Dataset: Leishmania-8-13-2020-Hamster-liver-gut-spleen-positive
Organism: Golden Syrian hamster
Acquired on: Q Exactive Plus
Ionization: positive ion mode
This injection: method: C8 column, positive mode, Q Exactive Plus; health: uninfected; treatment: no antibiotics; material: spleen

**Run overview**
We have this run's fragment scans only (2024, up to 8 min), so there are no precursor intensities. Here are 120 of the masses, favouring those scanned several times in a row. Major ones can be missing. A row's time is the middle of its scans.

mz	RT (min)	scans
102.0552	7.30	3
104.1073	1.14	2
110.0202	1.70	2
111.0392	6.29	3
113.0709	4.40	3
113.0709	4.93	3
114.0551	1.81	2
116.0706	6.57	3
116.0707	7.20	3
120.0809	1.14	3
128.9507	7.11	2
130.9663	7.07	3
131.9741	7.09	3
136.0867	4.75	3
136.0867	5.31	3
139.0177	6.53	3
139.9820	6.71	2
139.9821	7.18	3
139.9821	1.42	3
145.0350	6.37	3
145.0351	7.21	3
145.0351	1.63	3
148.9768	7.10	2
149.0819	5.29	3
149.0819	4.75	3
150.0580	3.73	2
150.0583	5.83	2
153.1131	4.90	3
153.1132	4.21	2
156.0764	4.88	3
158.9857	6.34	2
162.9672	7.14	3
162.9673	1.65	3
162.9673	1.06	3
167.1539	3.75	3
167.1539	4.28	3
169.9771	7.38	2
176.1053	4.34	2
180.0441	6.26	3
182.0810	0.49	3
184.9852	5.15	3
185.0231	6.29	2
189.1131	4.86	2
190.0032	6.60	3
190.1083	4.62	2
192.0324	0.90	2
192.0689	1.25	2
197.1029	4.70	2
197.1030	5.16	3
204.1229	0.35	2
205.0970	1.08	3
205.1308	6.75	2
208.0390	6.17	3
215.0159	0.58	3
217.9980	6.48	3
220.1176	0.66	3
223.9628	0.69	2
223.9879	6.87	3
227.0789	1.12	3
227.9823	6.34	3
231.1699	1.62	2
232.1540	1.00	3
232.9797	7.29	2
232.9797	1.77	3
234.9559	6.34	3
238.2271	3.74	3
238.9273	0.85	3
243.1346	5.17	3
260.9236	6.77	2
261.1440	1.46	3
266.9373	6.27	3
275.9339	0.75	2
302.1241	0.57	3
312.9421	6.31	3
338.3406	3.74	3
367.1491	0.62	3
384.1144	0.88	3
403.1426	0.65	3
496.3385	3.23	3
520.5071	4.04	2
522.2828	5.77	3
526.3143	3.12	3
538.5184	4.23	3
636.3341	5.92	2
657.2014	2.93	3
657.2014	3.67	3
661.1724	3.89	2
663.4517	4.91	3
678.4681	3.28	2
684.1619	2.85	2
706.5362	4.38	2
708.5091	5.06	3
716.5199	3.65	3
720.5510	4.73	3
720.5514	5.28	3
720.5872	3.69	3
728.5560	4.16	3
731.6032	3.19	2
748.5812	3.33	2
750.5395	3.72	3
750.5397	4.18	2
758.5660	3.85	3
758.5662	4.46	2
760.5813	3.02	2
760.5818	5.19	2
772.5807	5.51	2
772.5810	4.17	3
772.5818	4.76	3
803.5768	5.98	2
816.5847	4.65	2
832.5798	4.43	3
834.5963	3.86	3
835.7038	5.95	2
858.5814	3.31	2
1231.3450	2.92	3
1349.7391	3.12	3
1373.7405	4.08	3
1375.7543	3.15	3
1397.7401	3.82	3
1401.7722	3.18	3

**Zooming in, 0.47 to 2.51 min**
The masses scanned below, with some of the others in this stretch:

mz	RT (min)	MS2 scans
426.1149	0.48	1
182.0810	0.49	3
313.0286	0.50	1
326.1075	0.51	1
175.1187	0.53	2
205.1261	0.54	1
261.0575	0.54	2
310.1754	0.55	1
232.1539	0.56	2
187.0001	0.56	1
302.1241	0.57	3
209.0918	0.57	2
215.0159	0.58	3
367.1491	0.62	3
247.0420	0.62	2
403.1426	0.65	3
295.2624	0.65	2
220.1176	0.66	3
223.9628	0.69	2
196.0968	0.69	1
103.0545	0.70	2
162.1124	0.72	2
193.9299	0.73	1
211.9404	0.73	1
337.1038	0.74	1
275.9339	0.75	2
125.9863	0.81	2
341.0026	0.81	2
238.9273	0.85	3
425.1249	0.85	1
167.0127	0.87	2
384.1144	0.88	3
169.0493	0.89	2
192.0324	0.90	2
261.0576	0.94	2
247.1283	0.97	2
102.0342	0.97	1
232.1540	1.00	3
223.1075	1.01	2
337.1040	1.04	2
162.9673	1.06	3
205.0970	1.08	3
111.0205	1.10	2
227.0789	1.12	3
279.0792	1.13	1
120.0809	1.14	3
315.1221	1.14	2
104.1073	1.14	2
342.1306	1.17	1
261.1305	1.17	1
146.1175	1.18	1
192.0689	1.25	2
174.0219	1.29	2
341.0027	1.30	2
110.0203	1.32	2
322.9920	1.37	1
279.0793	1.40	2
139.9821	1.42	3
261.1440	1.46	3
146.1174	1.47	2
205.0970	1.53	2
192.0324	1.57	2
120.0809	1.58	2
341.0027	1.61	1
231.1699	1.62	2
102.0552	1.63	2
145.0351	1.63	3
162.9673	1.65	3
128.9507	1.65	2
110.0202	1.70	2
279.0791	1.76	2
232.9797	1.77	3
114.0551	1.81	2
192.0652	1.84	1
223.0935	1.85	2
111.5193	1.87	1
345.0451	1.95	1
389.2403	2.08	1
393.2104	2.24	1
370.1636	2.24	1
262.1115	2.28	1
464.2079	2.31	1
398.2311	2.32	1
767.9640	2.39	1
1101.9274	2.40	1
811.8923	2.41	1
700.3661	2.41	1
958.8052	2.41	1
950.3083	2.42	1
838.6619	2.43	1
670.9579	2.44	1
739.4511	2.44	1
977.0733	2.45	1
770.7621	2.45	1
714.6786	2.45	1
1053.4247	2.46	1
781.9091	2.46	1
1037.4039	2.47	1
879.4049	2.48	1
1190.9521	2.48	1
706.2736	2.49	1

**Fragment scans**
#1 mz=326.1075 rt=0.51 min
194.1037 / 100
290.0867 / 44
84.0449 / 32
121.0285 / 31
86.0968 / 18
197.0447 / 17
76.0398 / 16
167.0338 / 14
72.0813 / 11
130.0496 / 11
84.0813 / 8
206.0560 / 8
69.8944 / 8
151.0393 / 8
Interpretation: Tentatively N-Glycolylneuraminic acid, O=C(CO)NC1C(O)CC(O)(C(=O)O)OC1C(O)C(O)CO (C11H19NO10, [M+H]+). Class: Organooxygen compounds.
Fragment ions: 72.0813: C4H10N+; 76.0398: C2H6NO2+; 84.0449: C4H6NO+; 84.0813: C5H10N+; 86.0968: C5H12N+; 121.0285: C7H5O2+; 130.0496: C5H8NO3+; 151.0393: C8H7O3+; 167.0338: C8H7O4+; 194.1037: C7H16NO5+; 197.0447: C9H9O5+; 290.0867: C11H16NO8+ (2 H2O lost)
Candidates for C11H19NO10 [M+H]+, with the chance of each: N-Glycolylneuraminic acid, O=C(CO)NC1C(O)CC(O)(C(=O)O)OC1C(O)C(O)CO, p=0.64; O=C(CO)NC1(O)C(O)CC(C(=O)O)OC1C(O)C(O)CO, p=0.06; NC1C(O)CC(O)(C(=O)OC(=O)CO)OC1C(O)C(O)CO, p=0.05; O=C(CO)NC(C(=O)C(=O)O)C(O)CC(O)C(O)C(O)CO, p=0.04; NC1C(O)CC(OC(=O)CO)(C(=O)O)OC1C(O)C(O)CO, p=0.03; something else, p=0.18

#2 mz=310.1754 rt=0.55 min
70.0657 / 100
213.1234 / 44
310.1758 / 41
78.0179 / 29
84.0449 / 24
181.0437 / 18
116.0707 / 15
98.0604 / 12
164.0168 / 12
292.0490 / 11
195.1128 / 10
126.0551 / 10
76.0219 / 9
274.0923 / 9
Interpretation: [M+H]+ of C15H23N3O4; probably Pro-Pro-Pro, O=C(O)C1CCCN1C(=O)C1CCCN1C(=O)C1CCCN1 or a near isomer.
Fragment ions: 70.0657: C4H8N+; 78.0179: CH4NO3+; 84.0449: C4H6NO+; 98.0604: C5H8NO+; 116.0707: C5H10NO2+; 126.0551: C6H8NO2+; 195.1128: C10H15N2O2+; 213.1234: C10H17N2O3+ (C5H7NO lost); 310.1758: C15H24N3O4+ (precursor)

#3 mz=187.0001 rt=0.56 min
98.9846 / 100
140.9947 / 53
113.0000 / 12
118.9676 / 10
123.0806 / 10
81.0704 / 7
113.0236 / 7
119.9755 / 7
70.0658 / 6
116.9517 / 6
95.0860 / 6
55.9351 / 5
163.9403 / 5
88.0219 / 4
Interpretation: Tentatively 3-phosphoglyceric acid, O=C(O)C(O)COP(=O)(O)O (C3H7O7P, [M+H]+).
Fragment ions: 98.9846: H4O4P+ (C3H4O3 lost); 113.0000: CH6O4P+ (C2H2O3 lost); 140.9947: C2H6O5P+ (CH2O2 lost)
Candidates for C3H7O7P [M+H]+, with the chance of each: 3-phosphoglyceric acid, O=C(O)C(O)COP(=O)(O)O, p=0.56; 2-phosphoglyceric acid, O=C(O)C(CO)OP(=O)(O)O, p=0.15; something else, p=0.29

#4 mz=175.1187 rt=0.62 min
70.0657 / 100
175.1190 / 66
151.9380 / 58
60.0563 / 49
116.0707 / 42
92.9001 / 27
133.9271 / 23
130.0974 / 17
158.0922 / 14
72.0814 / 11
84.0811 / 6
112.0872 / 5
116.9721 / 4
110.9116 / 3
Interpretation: Likely Arginine, NC(N)=NCCCC(N)C(=O)O (C6H14N4O2, [M+H]+).
Fragment ions: 70.0657: C4H8N+; 72.0814: C4H10N+; 84.0811: C5H10N+ (CH5N3O2 lost); 112.0872: C5H10N3+ (CH5NO2 lost); 116.0707: C5H10NO2+ from *CCCC(N)C(=O)O; 130.0974: C5H12N3O+ (CH3NO lost); 158.0922: C6H12N3O2+ (NH3 lost); 175.1190: C6H15N4O2+ (precursor)
Candidates for C6H14N4O2 [M+H]+, with the chance of each: Arginine, NC(N)=NCCCC(N)C(=O)O, p=0.88; something else, p=0.12

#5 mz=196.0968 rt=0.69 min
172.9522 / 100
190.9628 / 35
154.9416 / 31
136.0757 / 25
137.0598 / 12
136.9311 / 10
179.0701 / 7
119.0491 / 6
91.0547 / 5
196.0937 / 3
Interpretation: Composition C10H14NO3+; not identified further. Much of the strong signal is not assigned to this ion.

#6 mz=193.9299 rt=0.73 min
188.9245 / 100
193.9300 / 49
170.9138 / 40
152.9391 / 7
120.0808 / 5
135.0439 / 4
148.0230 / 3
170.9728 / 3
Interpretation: Reads as inorganic or metal-containing ion.

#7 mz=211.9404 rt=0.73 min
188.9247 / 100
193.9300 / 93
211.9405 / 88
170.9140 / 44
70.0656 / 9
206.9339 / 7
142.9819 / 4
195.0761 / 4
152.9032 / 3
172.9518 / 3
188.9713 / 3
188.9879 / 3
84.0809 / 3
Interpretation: Reads as inorganic or metal-containing ion.

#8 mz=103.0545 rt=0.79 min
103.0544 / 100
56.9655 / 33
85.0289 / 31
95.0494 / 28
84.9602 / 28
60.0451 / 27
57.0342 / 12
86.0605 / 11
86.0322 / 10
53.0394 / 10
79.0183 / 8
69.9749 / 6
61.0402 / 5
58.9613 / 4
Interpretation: Composition C8H7+; not identified further. This scan alone may not settle the call. Much of the strong signal is not assigned to this ion.

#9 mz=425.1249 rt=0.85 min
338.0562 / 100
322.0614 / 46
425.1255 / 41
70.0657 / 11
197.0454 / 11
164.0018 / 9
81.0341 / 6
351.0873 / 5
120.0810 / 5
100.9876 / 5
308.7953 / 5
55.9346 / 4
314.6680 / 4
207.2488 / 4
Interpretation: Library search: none. Formula: undetermined. Small ions: 120.0810 C8H10N+, 81.0341 C5H5O+, 70.0657 C4H8N+.

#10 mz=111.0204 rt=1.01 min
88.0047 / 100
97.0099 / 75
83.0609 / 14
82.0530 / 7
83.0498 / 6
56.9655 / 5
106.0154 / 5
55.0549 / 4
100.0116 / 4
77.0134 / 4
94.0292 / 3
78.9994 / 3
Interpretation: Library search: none. Formula: undetermined.

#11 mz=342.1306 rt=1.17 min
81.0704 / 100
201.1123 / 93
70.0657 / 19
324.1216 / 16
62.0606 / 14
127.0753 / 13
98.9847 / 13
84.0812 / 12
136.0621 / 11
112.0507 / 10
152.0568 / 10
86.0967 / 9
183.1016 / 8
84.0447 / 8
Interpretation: C12H25NO8P+; most likely C12H24NO8P as [M+H]+. No structure assigned.
Fragment ions: 62.0606: C2H8NO+; 70.0657: C4H8N+; 81.0704: C6H9+; 84.0447: C4H6NO+; 84.0812: C5H10N+; 86.0967: C5H12N+; 98.9847: H4O4P+; 127.0753: C7H11O2+; 183.1016: C10H15O3+; 201.1123: C10H17O4+; 324.1216: C12H23NO7P+ (H2O lost)
Candidates for C12H24NO8P [M+H]+, with the chance of each: NCCOP(=O)(O)OCC(CO)OC(=O)CCCCCC=O (in silico), p=0.07; NCCOP(=O)(O)OCC(O)COC(=O)CCCCCC=O (in silico), p=0.07; something else, p=0.86

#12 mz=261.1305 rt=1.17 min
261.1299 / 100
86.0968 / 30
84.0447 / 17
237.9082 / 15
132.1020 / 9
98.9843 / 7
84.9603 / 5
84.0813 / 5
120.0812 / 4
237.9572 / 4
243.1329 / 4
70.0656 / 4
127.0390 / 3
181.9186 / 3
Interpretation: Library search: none. Formula: undetermined.

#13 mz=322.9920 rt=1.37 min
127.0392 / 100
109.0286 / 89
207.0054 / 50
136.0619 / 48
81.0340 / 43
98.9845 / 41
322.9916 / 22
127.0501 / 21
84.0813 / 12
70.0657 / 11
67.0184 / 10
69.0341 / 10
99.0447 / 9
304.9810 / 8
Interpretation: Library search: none. Formula: undetermined. Small ions: 127.0501 C5H7N2O2+, 99.0447 C5H7O2+, 84.0813 C5H10N+, 81.0340 C5H5O+, 70.0657 C4H8N+, 69.0341 C4H5O+, 67.0184 C4H3O+.

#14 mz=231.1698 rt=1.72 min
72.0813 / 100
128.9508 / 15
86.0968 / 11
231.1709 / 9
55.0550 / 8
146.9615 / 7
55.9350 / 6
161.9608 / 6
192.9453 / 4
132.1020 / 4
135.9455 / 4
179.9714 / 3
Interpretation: Tentatively ValylIsoleucine, CCC(C)C(NC(=O)C(N)C(C)C)C(=O)O or a related isomer (C11H22N2O3, [M+H]+).
Fragment ions: 55.0550: C4H7+; 72.0813: C4H10N+; 86.0968: C5H12N+; 231.1709: C11H23N2O3+ (precursor)
Candidates for C11H22N2O3 [M+H]+, with the chance of each: ValylIsoleucine, CCC(C)C(NC(=O)C(N)C(C)C)C(=O)O, p=0.10; Valylleucine, CC(C)CC(NC(=O)C(N)C(C)C)C(=O)O, p=0.08; something else, p=0.82

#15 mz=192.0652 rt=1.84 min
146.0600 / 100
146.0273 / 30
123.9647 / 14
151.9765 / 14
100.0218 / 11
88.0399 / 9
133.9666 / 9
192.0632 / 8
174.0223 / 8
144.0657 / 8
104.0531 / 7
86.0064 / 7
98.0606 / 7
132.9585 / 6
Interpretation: [M+H]+ of C10H9NO3; probably 5-hydroxyindole-3-acetic acid, O=C(O)Cc1c[nH]c2ccc(O)cc12 or a near isomer. Class: Indoles and derivatives.
Fragment ions: 88.0399: C3H6NO2+; 146.0600: C9H8NO+ (CH2O2 lost)
Candidates for C10H9NO3 [M+H]+, with the chance of each: 5-hydroxyindole-3-acetic acid, O=C(O)Cc1c[nH]c2ccc(O)cc12, p=0.37; (2-oxo-2,3-dihydro-1H-indol-3-yl)acetic acid, O=C(O)CC1C(O)=Nc2ccccc21, p=0.07; something else, p=0.56

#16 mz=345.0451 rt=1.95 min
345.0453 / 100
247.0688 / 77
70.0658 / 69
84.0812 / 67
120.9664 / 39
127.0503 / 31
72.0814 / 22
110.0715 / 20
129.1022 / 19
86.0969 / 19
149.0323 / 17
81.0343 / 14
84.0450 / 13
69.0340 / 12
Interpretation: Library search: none. Ranked ion formulas (unconfirmed): C10H15N2NaO8P+, score 0.83. If right, neutral C10H15N2O8P, [M+Na]+. Assuming C10H15N2NaO8P+: fragments: 247.0688 C10H12N2NaO4+, 149.0323 C5H6N2NaO2+, 129.1022 C6H13N2O+, 127.0503 C5H7N2O2+, 86.0969 C5H12N+, 84.0812 C5H10N+, 84.0450 C4H6NO+, 81.0343 C5H5O+, 72.0814 C4H10N+, 70.0658 C4H8N+, 69.0340 C4H5O+. Precursor loses H3PO4 to 247.0688.

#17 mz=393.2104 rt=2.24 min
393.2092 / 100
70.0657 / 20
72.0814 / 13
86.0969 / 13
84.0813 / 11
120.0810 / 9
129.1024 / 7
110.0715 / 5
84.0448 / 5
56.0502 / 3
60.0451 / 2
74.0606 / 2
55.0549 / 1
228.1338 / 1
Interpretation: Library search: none. Formula: undetermined. Small ions: 120.0810 C8H10N+, 110.0715 C5H8N3+, 86.0969 C5H12N+, 84.0813 C5H10N+, 84.0448 C4H6NO+, 74.0606 C3H8NO+, 72.0814 C4H10N+, 70.0657 C4H8N+, 60.0451 C2H6NO+, 56.0502 C3H6N+, 55.0549 C4H7+. Possible markers: 120.0810 (phenylalanine immonium), 110.0715 (histidine immonium), 86.0969 (leucine or isoleucine immonium).

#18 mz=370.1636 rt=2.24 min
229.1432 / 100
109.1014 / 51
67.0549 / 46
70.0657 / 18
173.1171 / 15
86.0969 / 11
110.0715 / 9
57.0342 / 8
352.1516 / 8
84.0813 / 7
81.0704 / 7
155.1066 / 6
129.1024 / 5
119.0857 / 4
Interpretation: Tentatively the lipid LPE 9:1;O (C14H28NO8P, [M+H]+).
Fragment ions: 57.0342: C3H5O+; 67.0549: C5H7+; 70.0657: C4H8N+; 81.0704: C6H9+; 84.0813: C5H10N+; 86.0969: C5H12N+; 109.1014: C8H13+; 119.0857: C9H11+; 155.1066: C9H15O2+; 173.1171: C9H17O3+; 229.1432: C12H21O4+; 352.1516: C14H27NO7P+ (H2O lost)

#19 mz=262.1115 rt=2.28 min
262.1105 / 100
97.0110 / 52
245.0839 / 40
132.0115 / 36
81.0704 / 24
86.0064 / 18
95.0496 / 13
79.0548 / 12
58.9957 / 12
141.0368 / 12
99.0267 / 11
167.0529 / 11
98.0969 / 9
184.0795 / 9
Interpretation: C11H20NO4S+; most likely C11H19NO4S as [M+H]+. No structure assigned.
Fragment ions: 58.9957: C2H3S+; 79.0548: C6H7+; 81.0704: C6H9+; 86.0064: C3H4NS+; 95.0496: C6H7O+; 97.0110: C5H5S+; 98.0969: C6H12N+; 99.0267: C5H7S+; 132.0115: C4H6NO2S+; 141.0368: C7H9OS+; 167.0529: C9H11OS+; 184.0795: C9H14NOS+ (C2H6O3 lost); 245.0839: C11H17O4S+ (NH3 lost); 262.1105: C11H20NO4S+ (precursor)
Candidates for C11H19NO4S [M+H]+, with the chance of each: COC(=O)CCCCCC1NC(C(=O)O)CS1 (in silico), p=0.19; something else, p=0.81

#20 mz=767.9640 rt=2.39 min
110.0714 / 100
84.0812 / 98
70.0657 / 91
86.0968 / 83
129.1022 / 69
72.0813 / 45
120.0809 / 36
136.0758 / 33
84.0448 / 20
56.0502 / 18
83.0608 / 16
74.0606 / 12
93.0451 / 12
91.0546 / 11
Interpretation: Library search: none. Formula: undetermined. Small ions: 120.0809 C8H10N+, 110.0714 C5H8N3+, 93.0451 C5H5N2+, 91.0546 C7H7+, 86.0968 C5H12N+, 84.0812 C5H10N+, 84.0448 C4H6NO+, 83.0608 C4H7N2+, 74.0606 C3H8NO+, 72.0813 C4H10N+, 70.0657 C4H8N+, 56.0502 C3H6N+. Possible markers: 120.0809 (phenylalanine immonium), 110.0714 (histidine immonium), 86.0968 (leucine or isoleucine immonium).

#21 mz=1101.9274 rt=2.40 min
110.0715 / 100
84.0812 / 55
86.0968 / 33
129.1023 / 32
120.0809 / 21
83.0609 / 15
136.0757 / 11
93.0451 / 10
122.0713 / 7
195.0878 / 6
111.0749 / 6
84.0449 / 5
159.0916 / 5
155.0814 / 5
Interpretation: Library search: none. Formula: undetermined. Small ions: 159.0916 C10H11N2+, 122.0713 C6H8N3+, 120.0809 C8H10N+, 110.0715 C5H8N3+, 93.0451 C5H5N2+, 86.0968 C5H12N+, 84.0812 C5H10N+, 84.0449 C4H6NO+, 83.0609 C4H7N2+. Possible markers: 120.0809 (phenylalanine immonium), 110.0715 (histidine immonium), 86.0968 (leucine or isoleucine immonium).

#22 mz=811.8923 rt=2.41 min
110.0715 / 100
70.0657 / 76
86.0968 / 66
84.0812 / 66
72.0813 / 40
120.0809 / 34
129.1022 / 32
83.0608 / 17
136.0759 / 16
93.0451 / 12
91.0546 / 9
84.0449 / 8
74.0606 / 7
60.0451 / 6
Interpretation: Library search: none. Formula: undetermined. Small ions: 120.0809 C8H10N+, 110.0715 C5H8N3+, 93.0451 C5H5N2+, 91.0546 C7H7+, 86.0968 C5H12N+, 84.0812 C5H10N+, 84.0449 C4H6NO+, 83.0608 C4H7N2+, 74.0606 C3H8NO+, 72.0813 C4H10N+, 70.0657 C4H8N+, 60.0451 C2H6NO+. Possible markers: 120.0809 (phenylalanine immonium), 110.0715 (histidine immonium), 86.0968 (leucine or isoleucine immonium).

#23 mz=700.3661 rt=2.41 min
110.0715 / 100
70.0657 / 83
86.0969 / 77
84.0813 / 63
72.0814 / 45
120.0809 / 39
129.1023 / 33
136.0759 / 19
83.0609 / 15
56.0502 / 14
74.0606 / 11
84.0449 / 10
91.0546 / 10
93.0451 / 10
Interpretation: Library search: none. Ranked ion formulas (unconfirmed): C37H49F3N5O5+, score 0.16. Small ions: 120.0809 C8H10N+, 110.0715 C5H8N3+, 93.0451 C5H5N2+, 91.0546 C7H7+, 86.0969 C5H12N+, 84.0813 C5H10N+, 84.0449 C4H6NO+, 83.0609 C4H7N2+, 74.0606 C3H8NO+, 72.0814 C4H10N+, 70.0657 C4H8N+, 56.0502 C3H6N+. Possible markers: 120.0809 (phenylalanine immonium), 110.0715 (histidine immonium), 86.0969 (leucine or isoleucine immonium).

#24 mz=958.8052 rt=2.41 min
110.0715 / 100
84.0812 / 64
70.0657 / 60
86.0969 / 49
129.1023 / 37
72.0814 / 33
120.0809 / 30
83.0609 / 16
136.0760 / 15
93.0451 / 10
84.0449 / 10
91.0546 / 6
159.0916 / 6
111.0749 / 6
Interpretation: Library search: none. Formula: undetermined. Small ions: 159.0916 C10H11N2+, 120.0809 C8H10N+, 110.0715 C5H8N3+, 93.0451 C5H5N2+, 91.0546 C7H7+, 86.0969 C5H12N+, 84.0812 C5H10N+, 84.0449 C4H6NO+, 83.0609 C4H7N2+, 72.0814 C4H10N+, 70.0657 C4H8N+. Possible markers: 120.0809 (phenylalanine immonium), 110.0715 (histidine immonium), 86.0969 (leucine or isoleucine immonium).

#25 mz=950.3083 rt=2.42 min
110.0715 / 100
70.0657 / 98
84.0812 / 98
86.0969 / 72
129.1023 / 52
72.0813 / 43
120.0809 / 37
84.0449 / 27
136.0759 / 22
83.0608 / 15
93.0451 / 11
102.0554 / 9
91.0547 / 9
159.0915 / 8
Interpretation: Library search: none. Formula: undetermined. Small ions: 159.0915 C10H11N2+, 120.0809 C8H10N+, 110.0715 C5H8N3+, 102.0554 C4H8NO2+, 93.0451 C5H5N2+, 91.0547 C7H7+, 86.0969 C5H12N+, 84.0812 C5H10N+, 84.0449 C4H6NO+, 83.0608 C4H7N2+, 72.0813 C4H10N+, 70.0657 C4H8N+. Possible markers: 120.0809 (phenylalanine immonium), 110.0715 (histidine immonium), 86.0969 (leucine or isoleucine immonium).

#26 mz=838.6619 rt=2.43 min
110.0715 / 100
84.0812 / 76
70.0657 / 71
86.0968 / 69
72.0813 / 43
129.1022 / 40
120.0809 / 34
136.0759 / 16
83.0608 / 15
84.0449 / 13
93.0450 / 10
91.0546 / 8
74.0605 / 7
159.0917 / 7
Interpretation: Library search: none. Formula: undetermined. Small ions: 159.0917 C10H11N2+, 120.0809 C8H10N+, 110.0715 C5H8N3+, 93.0450 C5H5N2+, 91.0546 C7H7+, 86.0968 C5H12N+, 84.0812 C5H10N+, 84.0449 C4H6NO+, 83.0608 C4H7N2+, 74.0605 C3H8NO+, 72.0813 C4H10N+, 70.0657 C4H8N+. Possible markers: 120.0809 (phenylalanine immonium), 110.0715 (histidine immonium), 86.0968 (leucine or isoleucine immonium).

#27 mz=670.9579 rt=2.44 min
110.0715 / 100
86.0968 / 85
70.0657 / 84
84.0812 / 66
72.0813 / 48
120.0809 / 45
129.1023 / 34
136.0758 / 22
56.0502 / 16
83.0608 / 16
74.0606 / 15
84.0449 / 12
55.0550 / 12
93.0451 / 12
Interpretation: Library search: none. Formula: undetermined. Small ions: 120.0809 C8H10N+, 110.0715 C5H8N3+, 93.0451 C5H5N2+, 86.0968 C5H12N+, 84.0812 C5H10N+, 84.0449 C4H6NO+, 83.0608 C4H7N2+, 74.0606 C3H8NO+, 72.0813 C4H10N+, 70.0657 C4H8N+, 56.0502 C3H6N+, 55.0550 C4H7+. Possible markers: 120.0809 (phenylalanine immonium), 110.0715 (histidine immonium), 86.0968 (leucine or isoleucine immonium).

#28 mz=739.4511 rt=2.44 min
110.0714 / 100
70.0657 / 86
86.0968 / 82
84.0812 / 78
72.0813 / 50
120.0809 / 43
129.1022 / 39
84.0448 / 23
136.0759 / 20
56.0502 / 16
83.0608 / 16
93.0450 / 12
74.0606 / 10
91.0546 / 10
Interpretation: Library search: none. Formula: undetermined. Small ions: 120.0809 C8H10N+, 110.0714 C5H8N3+, 93.0450 C5H5N2+, 91.0546 C7H7+, 86.0968 C5H12N+, 84.0812 C5H10N+, 84.0448 C4H6NO+, 83.0608 C4H7N2+, 74.0606 C3H8NO+, 72.0813 C4H10N+, 70.0657 C4H8N+, 56.0502 C3H6N+. Possible markers: 120.0809 (phenylalanine immonium), 110.0714 (histidine immonium), 86.0968 (leucine or isoleucine immonium).

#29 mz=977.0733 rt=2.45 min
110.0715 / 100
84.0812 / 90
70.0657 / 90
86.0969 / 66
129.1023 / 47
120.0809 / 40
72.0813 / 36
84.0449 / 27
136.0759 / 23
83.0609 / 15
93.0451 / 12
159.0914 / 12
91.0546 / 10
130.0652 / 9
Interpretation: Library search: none. Formula: undetermined. Small ions: 159.0914 C10H11N2+, 130.0652 C9H8N+, 120.0809 C8H10N+, 110.0715 C5H8N3+, 93.0451 C5H5N2+, 91.0546 C7H7+, 86.0969 C5H12N+, 84.0812 C5H10N+, 84.0449 C4H6NO+, 83.0609 C4H7N2+, 72.0813 C4H10N+, 70.0657 C4H8N+. Possible markers: 120.0809 (phenylalanine immonium), 110.0715 (histidine immonium), 86.0969 (leucine or isoleucine immonium).

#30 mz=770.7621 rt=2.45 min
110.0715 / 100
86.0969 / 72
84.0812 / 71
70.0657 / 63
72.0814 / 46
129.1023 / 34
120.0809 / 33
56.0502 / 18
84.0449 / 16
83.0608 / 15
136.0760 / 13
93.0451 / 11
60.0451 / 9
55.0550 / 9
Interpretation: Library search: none. Formula: undetermined. Small ions: 120.0809 C8H10N+, 110.0715 C5H8N3+, 93.0451 C5H5N2+, 86.0969 C5H12N+, 84.0812 C5H10N+, 84.0449 C4H6NO+, 83.0608 C4H7N2+, 72.0814 C4H10N+, 70.0657 C4H8N+, 60.0451 C2H6NO+, 56.0502 C3H6N+, 55.0550 C4H7+. Possible markers: 120.0809 (phenylalanine immonium), 110.0715 (histidine immonium), 86.0969 (leucine or isoleucine immonium).

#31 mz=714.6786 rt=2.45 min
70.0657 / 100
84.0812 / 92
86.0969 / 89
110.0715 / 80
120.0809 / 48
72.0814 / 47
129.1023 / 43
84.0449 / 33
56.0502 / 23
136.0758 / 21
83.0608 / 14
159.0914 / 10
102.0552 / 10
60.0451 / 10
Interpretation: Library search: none. Formula: undetermined. Small ions: 159.0914 C10H11N2+, 120.0809 C8H10N+, 110.0715 C5H8N3+, 102.0552 C4H8NO2+, 86.0969 C5H12N+, 84.0812 C5H10N+, 84.0449 C4H6NO+, 83.0608 C4H7N2+, 72.0814 C4H10N+, 70.0657 C4H8N+, 60.0451 C2H6NO+, 56.0502 C3H6N+. Possible markers: 120.0809 (phenylalanine immonium), 110.0715 (histidine immonium), 86.0969 (leucine or isoleucine immonium).

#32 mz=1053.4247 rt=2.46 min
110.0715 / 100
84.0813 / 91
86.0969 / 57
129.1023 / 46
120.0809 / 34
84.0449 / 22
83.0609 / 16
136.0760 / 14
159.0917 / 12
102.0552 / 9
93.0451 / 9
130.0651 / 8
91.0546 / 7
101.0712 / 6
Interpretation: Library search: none. Formula: undetermined. Small ions: 159.0917 C10H11N2+, 130.0651 C9H8N+, 120.0809 C8H10N+, 110.0715 C5H8N3+, 102.0552 C4H8NO2+, 101.0712 C4H9N2O+, 93.0451 C5H5N2+, 91.0546 C7H7+, 86.0969 C5H12N+, 84.0813 C5H10N+, 84.0449 C4H6NO+, 83.0609 C4H7N2+. Possible markers: 120.0809 (phenylalanine immonium), 110.0715 (histidine immonium), 86.0969 (leucine or isoleucine immonium).

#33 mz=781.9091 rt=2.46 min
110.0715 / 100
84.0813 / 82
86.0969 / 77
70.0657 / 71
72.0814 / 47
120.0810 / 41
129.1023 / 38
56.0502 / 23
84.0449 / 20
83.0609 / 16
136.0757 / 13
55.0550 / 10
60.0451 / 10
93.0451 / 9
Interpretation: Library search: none. Formula: undetermined. Small ions: 120.0810 C8H10N+, 110.0715 C5H8N3+, 93.0451 C5H5N2+, 86.0969 C5H12N+, 84.0813 C5H10N+, 84.0449 C4H6NO+, 83.0609 C4H7N2+, 72.0814 C4H10N+, 70.0657 C4H8N+, 60.0451 C2H6NO+, 56.0502 C3H6N+, 55.0550 C4H7+. Possible markers: 120.0810 (phenylalanine immonium), 110.0715 (histidine immonium), 86.0969 (leucine or isoleucine immonium).

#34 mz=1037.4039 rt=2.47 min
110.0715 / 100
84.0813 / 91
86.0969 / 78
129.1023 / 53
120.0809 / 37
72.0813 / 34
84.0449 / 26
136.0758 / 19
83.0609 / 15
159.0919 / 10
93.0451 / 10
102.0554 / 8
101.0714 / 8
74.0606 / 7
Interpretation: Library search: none. Formula: undetermined. Small ions: 159.0919 C10H11N2+, 120.0809 C8H10N+, 110.0715 C5H8N3+, 102.0554 C4H8NO2+, 101.0714 C4H9N2O+, 93.0451 C5H5N2+, 86.0969 C5H12N+, 84.0813 C5H10N+, 84.0449 C4H6NO+, 83.0609 C4H7N2+, 74.0606 C3H8NO+, 72.0813 C4H10N+. Possible markers: 120.0809 (phenylalanine immonium), 110.0715 (histidine immonium), 86.0969 (leucine or isoleucine immonium).

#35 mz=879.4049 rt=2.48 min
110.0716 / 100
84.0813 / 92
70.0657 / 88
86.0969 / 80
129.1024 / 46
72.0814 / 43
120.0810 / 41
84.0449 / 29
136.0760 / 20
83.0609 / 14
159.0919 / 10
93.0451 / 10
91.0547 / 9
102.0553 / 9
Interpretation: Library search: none. Formula: undetermined. Small ions: 159.0919 C10H11N2+, 120.0810 C8H10N+, 102.0553 C4H8NO2+, 93.0451 C5H5N2+, 91.0547 C7H7+, 86.0969 C5H12N+, 84.0813 C5H10N+, 84.0449 C4H6NO+, 83.0609 C4H7N2+, 72.0814 C4H10N+, 70.0657 C4H8N+. Possible markers: 120.0810 (phenylalanine immonium), 86.0969 (leucine or isoleucine immonium), 84.0813 (lysine or pipecolate immonium).

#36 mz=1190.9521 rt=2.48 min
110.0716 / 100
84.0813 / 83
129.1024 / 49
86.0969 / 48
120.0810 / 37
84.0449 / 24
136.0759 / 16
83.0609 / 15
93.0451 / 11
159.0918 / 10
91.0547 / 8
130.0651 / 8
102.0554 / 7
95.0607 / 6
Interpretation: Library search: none. Formula: undetermined. Small ions: 159.0918 C10H11N2+, 130.0651 C9H8N+, 120.0810 C8H10N+, 102.0554 C4H8NO2+, 95.0607 C5H7N2+, 93.0451 C5H5N2+, 91.0547 C7H7+, 86.0969 C5H12N+, 84.0813 C5H10N+, 84.0449 C4H6NO+, 83.0609 C4H7N2+. Possible markers: 120.0810 (phenylalanine immonium), 86.0969 (leucine or isoleucine immonium), 84.0813 (lysine or pipecolate immonium).

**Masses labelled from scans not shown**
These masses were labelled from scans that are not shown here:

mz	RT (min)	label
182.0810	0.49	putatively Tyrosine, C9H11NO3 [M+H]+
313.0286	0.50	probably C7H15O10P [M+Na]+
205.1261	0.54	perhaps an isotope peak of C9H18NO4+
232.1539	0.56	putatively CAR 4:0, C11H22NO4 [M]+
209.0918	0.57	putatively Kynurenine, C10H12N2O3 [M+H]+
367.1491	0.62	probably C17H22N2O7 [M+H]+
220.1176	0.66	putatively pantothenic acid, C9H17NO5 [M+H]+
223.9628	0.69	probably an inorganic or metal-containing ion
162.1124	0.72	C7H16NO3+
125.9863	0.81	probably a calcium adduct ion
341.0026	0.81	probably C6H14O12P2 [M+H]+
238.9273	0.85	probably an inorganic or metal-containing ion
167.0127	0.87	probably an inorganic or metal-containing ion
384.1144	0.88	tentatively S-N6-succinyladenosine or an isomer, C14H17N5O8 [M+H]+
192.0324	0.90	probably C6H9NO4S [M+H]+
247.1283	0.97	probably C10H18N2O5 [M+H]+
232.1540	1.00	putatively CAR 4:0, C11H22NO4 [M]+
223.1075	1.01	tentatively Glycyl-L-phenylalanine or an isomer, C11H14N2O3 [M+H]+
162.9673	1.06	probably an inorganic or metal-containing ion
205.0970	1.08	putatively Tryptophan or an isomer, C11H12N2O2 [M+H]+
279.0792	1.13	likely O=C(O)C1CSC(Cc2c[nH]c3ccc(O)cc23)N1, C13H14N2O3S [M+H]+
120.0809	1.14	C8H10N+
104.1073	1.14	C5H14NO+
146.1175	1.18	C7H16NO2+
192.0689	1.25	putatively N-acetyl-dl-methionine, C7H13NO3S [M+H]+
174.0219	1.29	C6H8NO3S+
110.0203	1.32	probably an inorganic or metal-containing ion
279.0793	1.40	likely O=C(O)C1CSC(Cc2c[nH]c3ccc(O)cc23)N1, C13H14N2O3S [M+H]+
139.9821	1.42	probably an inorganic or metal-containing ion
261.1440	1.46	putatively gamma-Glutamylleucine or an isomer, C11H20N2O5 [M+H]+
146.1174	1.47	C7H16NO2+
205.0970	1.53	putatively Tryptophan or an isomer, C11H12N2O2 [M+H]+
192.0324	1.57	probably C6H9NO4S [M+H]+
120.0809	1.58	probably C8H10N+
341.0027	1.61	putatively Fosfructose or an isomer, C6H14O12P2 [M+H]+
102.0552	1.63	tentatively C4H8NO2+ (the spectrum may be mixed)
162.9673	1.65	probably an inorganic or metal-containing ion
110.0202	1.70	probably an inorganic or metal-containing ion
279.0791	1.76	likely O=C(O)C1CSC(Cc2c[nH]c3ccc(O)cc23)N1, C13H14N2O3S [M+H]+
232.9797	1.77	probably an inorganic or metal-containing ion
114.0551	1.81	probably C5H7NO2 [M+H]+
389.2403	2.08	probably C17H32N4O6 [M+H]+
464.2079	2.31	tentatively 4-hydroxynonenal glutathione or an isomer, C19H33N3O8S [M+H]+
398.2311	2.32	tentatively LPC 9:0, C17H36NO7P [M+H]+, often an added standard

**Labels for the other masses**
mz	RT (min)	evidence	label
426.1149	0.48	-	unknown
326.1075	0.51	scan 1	tentatively N-Glycolylneuraminic acid, C11H19NO10 [M+H]+
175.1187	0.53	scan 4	likely Arginine, C6H14N4O2 [M+H]+
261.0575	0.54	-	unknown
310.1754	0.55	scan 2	likely Pro-Pro-Pro or an isomer, C15H23N3O4 [M+H]+
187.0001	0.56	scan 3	tentatively 3-phosphoglyceric acid, C3H7O7P [M+H]+
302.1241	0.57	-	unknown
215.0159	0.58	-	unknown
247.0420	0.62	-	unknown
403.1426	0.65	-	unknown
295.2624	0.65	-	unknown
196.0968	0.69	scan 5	probably C10H14NO3+ (the spectrum may be mixed)
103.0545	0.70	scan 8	probably C8H7+ (the spectrum may be mixed)
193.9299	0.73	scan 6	probably an inorganic or metal-containing ion
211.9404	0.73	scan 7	probably an inorganic or metal-containing ion
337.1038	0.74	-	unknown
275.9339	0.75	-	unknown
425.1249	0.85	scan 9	unknown
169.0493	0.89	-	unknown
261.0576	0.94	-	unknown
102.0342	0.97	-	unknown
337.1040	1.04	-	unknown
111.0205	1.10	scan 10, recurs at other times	unknown (perhaps background, or a peak's tail)
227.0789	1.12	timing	probably [M+Na]+ of the molecule that gives 205.0970 (putatively Tryptophan or an isomer)
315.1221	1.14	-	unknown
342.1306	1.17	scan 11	probably C12H24NO8P [M+H]+
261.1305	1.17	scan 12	unknown
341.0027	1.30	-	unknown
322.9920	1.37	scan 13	unknown
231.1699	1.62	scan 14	tentatively ValylIsoleucine or an isomer, C11H22N2O3 [M+H]+
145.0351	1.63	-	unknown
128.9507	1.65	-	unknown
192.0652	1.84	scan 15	likely 5-hydroxyindole-3-acetic acid or an isomer, C10H9NO3 [M+H]+
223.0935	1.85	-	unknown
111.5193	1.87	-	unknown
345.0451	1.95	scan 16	unknown
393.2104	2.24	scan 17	unknown
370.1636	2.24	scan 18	tentatively LPE 9:1;O, C14H28NO8P [M+H]+
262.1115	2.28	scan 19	probably C11H19NO4S [M+H]+
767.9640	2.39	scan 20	unknown
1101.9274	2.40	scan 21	unknown
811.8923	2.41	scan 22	unknown
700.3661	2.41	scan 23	unknown
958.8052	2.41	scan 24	unknown
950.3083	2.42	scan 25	unknown
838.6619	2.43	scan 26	unknown
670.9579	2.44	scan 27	unknown
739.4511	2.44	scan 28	unknown
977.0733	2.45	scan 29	unknown
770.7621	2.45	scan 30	unknown
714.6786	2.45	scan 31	unknown
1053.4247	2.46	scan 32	unknown
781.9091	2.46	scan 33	unknown
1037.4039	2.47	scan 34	unknown
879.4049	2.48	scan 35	unknown
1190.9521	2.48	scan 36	unknown
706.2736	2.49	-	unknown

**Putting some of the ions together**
- At 1.08 min, 2 masses probably come from one molecule, putatively Tryptophan or an isomer (C11H12N2O2): 205.0970 [M+H]+ and 227.0789 [M+Na]+.